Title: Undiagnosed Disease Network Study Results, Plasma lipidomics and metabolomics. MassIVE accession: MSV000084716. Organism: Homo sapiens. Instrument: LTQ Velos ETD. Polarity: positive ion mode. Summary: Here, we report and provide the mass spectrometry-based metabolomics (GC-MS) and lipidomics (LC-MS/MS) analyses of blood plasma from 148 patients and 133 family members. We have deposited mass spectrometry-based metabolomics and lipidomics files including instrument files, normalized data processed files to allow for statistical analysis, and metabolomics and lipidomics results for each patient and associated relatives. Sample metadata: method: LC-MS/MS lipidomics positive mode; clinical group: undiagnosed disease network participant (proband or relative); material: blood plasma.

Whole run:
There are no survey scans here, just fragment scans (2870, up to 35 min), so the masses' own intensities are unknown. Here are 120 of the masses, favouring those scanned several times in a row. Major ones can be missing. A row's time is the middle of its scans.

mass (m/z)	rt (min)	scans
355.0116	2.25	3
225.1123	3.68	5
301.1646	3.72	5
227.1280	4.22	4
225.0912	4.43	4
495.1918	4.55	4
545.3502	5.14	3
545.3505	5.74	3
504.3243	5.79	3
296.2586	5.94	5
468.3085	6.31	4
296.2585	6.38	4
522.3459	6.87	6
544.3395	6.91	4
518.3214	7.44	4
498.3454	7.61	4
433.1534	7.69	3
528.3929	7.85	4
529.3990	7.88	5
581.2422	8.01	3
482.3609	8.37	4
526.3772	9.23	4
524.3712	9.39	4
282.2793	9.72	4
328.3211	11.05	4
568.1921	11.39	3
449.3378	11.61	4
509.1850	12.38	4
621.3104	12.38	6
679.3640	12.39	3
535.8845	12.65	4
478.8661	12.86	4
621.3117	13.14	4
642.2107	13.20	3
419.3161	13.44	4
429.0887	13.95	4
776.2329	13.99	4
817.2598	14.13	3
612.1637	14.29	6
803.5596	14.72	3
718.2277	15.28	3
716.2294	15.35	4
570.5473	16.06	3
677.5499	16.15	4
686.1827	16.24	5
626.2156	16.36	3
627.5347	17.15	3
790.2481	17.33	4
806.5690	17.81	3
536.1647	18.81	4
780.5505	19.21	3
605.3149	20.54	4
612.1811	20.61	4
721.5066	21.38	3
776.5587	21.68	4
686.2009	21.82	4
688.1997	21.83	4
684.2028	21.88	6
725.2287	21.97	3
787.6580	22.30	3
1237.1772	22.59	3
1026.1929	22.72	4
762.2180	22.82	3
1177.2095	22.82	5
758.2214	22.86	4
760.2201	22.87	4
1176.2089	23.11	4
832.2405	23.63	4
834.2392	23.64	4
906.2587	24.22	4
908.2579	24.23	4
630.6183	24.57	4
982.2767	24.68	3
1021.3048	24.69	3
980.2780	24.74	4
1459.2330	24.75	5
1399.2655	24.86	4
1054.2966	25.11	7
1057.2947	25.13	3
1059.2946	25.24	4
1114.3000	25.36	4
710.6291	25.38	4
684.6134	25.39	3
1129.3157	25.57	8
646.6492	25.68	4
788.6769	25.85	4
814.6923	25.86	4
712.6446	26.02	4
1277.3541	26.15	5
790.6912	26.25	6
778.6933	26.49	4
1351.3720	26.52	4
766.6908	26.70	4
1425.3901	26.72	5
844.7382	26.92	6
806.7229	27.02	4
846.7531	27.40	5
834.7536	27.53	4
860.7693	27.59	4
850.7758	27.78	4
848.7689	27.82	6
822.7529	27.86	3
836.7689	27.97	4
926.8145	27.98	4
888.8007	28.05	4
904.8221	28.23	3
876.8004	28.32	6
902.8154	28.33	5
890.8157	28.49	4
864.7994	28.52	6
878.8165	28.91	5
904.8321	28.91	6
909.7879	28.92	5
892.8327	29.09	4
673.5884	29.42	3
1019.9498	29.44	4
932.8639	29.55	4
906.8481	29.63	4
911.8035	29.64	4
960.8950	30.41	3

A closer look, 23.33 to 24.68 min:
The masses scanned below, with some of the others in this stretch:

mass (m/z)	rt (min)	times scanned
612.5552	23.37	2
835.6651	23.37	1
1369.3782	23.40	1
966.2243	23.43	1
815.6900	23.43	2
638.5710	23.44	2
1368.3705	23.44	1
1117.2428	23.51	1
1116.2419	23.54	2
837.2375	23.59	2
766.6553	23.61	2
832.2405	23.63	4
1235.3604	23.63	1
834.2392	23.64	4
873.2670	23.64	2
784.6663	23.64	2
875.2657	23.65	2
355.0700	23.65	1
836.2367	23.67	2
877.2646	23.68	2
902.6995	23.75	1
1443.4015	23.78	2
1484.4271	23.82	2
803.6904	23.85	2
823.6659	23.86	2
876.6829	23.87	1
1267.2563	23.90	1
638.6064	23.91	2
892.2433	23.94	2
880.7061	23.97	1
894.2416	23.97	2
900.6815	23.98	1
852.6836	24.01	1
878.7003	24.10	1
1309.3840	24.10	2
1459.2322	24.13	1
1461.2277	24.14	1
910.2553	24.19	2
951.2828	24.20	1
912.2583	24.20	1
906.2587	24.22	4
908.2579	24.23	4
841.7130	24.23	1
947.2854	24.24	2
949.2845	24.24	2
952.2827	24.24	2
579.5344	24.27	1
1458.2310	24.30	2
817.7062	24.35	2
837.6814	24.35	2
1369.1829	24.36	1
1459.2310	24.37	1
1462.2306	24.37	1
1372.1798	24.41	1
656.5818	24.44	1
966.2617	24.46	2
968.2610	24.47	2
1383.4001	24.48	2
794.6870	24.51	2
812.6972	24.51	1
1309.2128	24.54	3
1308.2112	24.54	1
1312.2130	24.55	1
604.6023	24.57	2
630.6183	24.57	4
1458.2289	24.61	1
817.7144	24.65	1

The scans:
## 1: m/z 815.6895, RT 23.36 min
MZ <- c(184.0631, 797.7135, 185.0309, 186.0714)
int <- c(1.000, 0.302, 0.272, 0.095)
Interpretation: Ion formula probably C47H94N2O6P+. The selected precursor is its M+2 isotope peak. Confidence 0.52.

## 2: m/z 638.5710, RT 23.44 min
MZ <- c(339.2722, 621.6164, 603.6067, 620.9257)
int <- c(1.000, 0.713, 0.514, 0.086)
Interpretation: The ion is C39H76NO5+. This scan alone may not settle the call. Much of the strong signal is not assigned to this ion.

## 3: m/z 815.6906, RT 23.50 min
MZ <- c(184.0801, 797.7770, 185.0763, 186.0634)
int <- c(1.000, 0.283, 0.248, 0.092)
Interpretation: Ion formula probably C47H94N2O6P+. The selected precursor is its M+2 isotope peak.

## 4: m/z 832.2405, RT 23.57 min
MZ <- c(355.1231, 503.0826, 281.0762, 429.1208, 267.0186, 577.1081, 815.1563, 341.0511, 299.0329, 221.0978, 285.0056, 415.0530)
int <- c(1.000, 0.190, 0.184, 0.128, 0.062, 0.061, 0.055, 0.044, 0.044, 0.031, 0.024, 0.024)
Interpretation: Reads as siloxane background ion. This scan alone may not settle the call. Confidence 0.93.

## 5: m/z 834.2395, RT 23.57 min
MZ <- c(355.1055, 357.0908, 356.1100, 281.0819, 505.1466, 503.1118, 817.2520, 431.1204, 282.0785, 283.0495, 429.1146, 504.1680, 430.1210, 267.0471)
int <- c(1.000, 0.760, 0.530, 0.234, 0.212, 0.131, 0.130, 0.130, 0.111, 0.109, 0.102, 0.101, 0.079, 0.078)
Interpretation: Reads as siloxane background ion. This scan alone may not settle the call. Confidence 0.93.

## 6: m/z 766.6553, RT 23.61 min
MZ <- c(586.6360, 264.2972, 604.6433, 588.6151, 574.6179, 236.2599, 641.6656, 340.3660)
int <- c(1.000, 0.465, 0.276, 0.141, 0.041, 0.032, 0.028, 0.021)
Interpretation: The ion is C46H88NO7+. This scan alone may not settle the call.

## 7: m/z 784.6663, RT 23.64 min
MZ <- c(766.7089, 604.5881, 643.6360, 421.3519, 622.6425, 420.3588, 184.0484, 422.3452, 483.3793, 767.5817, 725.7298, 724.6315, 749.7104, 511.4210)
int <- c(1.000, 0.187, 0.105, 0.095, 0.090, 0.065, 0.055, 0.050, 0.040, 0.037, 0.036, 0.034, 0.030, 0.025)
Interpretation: The ion is C46H90NO8+. This scan alone may not settle the call. Much of the strong signal is not assigned to this ion.

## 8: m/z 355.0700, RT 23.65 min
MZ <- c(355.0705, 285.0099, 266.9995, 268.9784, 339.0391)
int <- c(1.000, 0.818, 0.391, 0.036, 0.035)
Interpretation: Reads as siloxane background ion. Confidence 0.95.

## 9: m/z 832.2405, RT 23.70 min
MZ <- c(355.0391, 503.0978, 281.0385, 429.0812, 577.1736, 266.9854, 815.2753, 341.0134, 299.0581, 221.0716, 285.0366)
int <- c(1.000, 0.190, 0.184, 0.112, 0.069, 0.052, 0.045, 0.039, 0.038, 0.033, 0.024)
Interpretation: Reads as siloxane background ion. This scan alone may not settle the call. Confidence 0.93.

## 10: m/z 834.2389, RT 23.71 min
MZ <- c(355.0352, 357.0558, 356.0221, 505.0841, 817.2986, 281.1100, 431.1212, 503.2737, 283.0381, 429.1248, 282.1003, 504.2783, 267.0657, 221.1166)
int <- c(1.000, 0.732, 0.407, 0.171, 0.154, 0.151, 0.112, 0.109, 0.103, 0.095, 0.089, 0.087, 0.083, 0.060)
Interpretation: Reads as siloxane background ion. This scan alone may not settle the call. Confidence 0.93.

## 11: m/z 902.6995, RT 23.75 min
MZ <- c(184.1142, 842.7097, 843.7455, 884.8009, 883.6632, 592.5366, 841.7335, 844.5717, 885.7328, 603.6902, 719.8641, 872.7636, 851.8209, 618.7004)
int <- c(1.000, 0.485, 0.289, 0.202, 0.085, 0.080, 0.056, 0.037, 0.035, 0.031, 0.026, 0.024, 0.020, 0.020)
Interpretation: Ion formula probably C54H97NO7P+. This scan alone may not settle the call.

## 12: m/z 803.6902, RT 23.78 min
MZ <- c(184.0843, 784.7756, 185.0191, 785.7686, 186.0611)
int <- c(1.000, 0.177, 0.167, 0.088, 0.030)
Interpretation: Ion formula probably C46H94N2O6P+. The selected precursor is its M+2 isotope peak. Confidence 0.62.

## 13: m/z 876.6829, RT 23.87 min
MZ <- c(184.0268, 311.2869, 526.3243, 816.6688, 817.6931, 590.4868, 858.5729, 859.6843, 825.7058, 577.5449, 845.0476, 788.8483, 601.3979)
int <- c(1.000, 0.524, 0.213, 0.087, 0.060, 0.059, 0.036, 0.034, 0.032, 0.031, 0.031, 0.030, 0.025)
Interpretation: Ion formula probably C52H95NO7P+. This scan alone may not settle the call.

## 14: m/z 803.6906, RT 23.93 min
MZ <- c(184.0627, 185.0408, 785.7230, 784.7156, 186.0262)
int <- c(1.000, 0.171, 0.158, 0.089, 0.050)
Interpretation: Ion formula probably C46H94N2O6P+. The selected precursor is its M+2 isotope peak.

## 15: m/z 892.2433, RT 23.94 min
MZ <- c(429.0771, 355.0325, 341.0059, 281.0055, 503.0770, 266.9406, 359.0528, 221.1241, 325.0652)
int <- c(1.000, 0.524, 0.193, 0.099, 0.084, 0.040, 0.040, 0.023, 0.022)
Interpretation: Reads as siloxane background ion. This scan alone may not settle the call. Confidence 0.93.

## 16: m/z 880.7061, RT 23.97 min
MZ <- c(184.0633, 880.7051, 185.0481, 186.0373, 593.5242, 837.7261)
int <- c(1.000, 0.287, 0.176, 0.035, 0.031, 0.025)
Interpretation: Ion formula probably C52H97NO7P+. The selected precursor is its M+2 isotope peak.

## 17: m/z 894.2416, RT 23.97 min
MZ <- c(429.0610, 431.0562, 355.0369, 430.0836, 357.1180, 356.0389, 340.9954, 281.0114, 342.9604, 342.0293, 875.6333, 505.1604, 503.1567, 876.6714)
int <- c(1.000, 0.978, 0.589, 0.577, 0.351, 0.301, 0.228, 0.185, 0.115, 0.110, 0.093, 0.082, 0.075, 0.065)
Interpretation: Reads as siloxane background ion. This scan alone may not settle the call. Confidence 0.93.

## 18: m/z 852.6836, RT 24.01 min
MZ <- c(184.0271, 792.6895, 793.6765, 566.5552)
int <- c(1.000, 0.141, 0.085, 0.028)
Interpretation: Ion formula probably C50H95NO7P+. This scan alone may not settle the call.

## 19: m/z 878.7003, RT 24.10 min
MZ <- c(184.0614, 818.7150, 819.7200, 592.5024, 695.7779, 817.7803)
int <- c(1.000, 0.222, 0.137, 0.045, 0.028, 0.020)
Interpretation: Ion C52H97NO7P+, likely [M+H]+ of C52H96NO7P; structure open. This scan alone may not settle the call. Confidence 0.75.
Annotated peaks:
184.0614 C8H10NO4+

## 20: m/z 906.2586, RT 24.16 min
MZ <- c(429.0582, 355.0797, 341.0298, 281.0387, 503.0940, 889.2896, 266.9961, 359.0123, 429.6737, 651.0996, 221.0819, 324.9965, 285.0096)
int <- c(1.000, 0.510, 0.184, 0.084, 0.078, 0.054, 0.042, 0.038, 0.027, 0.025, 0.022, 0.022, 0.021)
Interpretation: Reads as siloxane background ion. This scan alone may not settle the call. Confidence 0.93.

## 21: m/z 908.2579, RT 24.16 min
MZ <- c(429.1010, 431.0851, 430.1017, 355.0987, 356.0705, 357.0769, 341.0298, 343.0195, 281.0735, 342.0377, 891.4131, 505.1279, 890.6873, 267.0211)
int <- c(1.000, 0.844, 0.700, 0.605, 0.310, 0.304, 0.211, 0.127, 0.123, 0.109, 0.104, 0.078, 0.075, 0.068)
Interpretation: Reads as siloxane background ion. This scan alone may not settle the call. Confidence 0.93.

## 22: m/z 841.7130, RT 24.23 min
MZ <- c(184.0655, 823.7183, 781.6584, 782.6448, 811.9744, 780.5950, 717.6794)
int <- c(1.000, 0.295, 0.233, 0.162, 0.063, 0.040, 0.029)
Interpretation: Ion C49H98N2O6P+, likely [M+H]+ of C49H97N2O6P; structure open. This scan alone may not settle the call. Confidence 0.74.
Annotated peaks:
782.6448 C46H89NO6P+ (loss of C3H9N)
781.6584 C46H90N2O5P+ (loss of C3H8O)

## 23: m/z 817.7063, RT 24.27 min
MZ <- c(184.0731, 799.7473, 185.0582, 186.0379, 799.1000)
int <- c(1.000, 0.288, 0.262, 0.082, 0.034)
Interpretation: Ion formula probably C47H96N2O6P+. The selected precursor is its M+2 isotope peak. Confidence 0.57.

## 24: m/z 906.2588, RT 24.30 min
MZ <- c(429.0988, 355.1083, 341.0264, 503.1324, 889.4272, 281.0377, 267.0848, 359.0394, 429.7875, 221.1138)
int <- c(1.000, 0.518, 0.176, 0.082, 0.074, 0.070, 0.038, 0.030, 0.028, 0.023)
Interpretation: Reads as siloxane background ion. This scan alone may not settle the call. Confidence 0.93.

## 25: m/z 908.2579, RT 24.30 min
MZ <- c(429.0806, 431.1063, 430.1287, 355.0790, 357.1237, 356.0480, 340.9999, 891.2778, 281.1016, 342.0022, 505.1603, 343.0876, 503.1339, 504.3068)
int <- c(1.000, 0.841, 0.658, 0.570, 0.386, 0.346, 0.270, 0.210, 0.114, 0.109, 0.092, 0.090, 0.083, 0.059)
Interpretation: Reads as siloxane background ion. This scan alone may not settle the call. Confidence 0.93.

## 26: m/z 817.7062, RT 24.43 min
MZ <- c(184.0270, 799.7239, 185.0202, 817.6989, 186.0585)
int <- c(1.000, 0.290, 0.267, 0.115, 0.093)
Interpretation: Ion formula probably C47H96N2O6P+. The selected precursor is its M+2 isotope peak.

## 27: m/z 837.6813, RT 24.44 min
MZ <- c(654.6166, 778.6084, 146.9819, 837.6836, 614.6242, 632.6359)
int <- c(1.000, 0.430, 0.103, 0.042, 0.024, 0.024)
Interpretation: Probably SM 42:1;O2, C47H95N2O6P, as [M+Na]+. Confidence 0.83.
Annotated peaks:
837.6836 C47H95N2NaO6P+ (precursor)
778.6084 C44H86NNaO6P+ (loss of C3H9N)
146.9819 C2H5NaO4P+

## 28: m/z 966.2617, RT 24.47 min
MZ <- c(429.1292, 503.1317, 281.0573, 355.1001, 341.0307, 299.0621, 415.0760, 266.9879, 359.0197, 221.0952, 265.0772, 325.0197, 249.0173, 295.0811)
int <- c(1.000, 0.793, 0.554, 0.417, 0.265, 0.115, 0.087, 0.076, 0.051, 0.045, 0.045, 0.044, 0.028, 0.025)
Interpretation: Reads as siloxane background ion. This scan alone may not settle the call. Confidence 0.93.

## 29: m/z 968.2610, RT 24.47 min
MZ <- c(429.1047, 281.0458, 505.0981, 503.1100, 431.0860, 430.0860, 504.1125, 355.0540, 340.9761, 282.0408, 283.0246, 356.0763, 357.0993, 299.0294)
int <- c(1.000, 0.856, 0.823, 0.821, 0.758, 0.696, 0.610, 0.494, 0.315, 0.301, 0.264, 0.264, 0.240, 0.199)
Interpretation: Reads as siloxane background ion. This scan alone may not settle the call. Confidence 0.93.

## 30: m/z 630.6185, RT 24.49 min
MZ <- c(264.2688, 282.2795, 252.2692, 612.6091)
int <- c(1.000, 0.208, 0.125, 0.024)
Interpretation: A weak lead: Cer 42:2;O2, C42H81NO3, [M+H-H2O]+. Confidence 0.67.
Annotated peaks:
282.2795 C18H36NO+
264.2688 C18H34N+
252.2692 C17H34N+

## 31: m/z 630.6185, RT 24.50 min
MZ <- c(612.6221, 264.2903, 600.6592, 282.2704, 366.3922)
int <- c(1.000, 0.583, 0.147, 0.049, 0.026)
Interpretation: Ion formula probably C42H80NO2+. This scan alone may not settle the call. Much of the strong signal is not assigned to this ion.

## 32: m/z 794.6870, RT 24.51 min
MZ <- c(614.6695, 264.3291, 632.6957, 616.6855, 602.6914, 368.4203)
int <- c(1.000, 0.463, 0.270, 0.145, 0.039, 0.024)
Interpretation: The ion is C48H92NO7+. This scan alone may not settle the call.

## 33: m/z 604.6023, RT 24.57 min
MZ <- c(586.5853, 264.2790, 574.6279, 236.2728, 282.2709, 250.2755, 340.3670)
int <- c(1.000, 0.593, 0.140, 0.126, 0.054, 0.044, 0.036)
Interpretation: Ion formula probably C40H78NO2+.

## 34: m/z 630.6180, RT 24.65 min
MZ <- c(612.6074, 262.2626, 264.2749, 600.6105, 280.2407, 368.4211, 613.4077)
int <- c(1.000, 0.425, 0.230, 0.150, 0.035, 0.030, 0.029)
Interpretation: Ion C42H80NO2+, likely [M+H-H2O]+ of C42H81NO3; structure open. This scan alone may not settle the call. Confidence 0.75.
Annotated peaks:
612.6074 C42H78NO+ (loss of H2O)
600.6105 C41H78NO+ (loss of CH2O)

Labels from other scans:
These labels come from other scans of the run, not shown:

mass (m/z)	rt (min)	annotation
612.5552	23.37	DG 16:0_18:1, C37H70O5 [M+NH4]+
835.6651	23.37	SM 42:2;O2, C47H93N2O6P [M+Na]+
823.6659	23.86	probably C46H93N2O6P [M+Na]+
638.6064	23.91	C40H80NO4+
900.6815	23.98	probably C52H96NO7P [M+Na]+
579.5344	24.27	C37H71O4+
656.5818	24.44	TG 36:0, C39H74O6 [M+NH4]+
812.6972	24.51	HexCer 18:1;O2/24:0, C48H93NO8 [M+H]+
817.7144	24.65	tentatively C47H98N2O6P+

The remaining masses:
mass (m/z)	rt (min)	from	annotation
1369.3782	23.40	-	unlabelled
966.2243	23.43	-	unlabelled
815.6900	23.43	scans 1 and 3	perhaps an isotope peak of C47H94N2O6P+
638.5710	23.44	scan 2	probably C39H76NO5+ (the spectrum may be mixed)
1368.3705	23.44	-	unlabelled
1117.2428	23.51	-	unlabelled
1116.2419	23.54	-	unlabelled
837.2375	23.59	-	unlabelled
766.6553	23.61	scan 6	probably C46H88NO7+
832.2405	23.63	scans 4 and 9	probably a siloxane background ion
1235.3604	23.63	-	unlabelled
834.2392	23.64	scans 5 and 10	probably a siloxane background ion
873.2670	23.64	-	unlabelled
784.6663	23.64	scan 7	probably C46H90NO8+ (the spectrum may be mixed)
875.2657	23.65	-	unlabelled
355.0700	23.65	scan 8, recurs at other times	probably a siloxane background ion (perhaps background, or a peak's tail)
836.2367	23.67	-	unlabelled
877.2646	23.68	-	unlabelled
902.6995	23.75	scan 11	tentatively C54H97NO7P+
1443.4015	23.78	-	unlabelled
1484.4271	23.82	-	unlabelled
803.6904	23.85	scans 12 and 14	perhaps an isotope peak of C46H94N2O6P+
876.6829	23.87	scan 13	tentatively C52H95NO7P+
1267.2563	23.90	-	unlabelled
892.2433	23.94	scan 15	probably a siloxane background ion
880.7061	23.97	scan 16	perhaps an isotope peak of C52H97NO7P+
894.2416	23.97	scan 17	probably a siloxane background ion
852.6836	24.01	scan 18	tentatively C50H95NO7P+
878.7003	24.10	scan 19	probably C52H96NO7P [M+H]+
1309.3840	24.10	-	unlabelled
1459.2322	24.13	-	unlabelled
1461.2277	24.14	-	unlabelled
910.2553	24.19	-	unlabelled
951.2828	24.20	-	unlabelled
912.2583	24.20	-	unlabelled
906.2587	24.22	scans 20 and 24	probably a siloxane background ion
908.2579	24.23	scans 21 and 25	probably a siloxane background ion
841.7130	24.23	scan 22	probably C49H97N2O6P [M+H]+
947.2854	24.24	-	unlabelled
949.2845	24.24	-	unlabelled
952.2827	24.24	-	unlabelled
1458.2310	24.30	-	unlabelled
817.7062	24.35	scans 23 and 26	perhaps an isotope peak of C47H96N2O6P+
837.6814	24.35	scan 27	likely SM 42:1;O2, C47H95N2O6P [M+Na]+
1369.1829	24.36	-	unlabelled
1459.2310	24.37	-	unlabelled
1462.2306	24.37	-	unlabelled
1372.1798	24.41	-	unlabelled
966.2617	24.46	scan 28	probably a siloxane background ion
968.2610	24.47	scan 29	probably a siloxane background ion
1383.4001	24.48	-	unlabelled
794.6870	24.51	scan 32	probably C48H92NO7+
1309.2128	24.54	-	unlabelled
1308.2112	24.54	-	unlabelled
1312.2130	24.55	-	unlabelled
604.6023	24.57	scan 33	tentatively C40H78NO2+
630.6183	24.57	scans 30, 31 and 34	tentatively Cer 42:2;O2, C42H81NO3 [M+H-H2O]+
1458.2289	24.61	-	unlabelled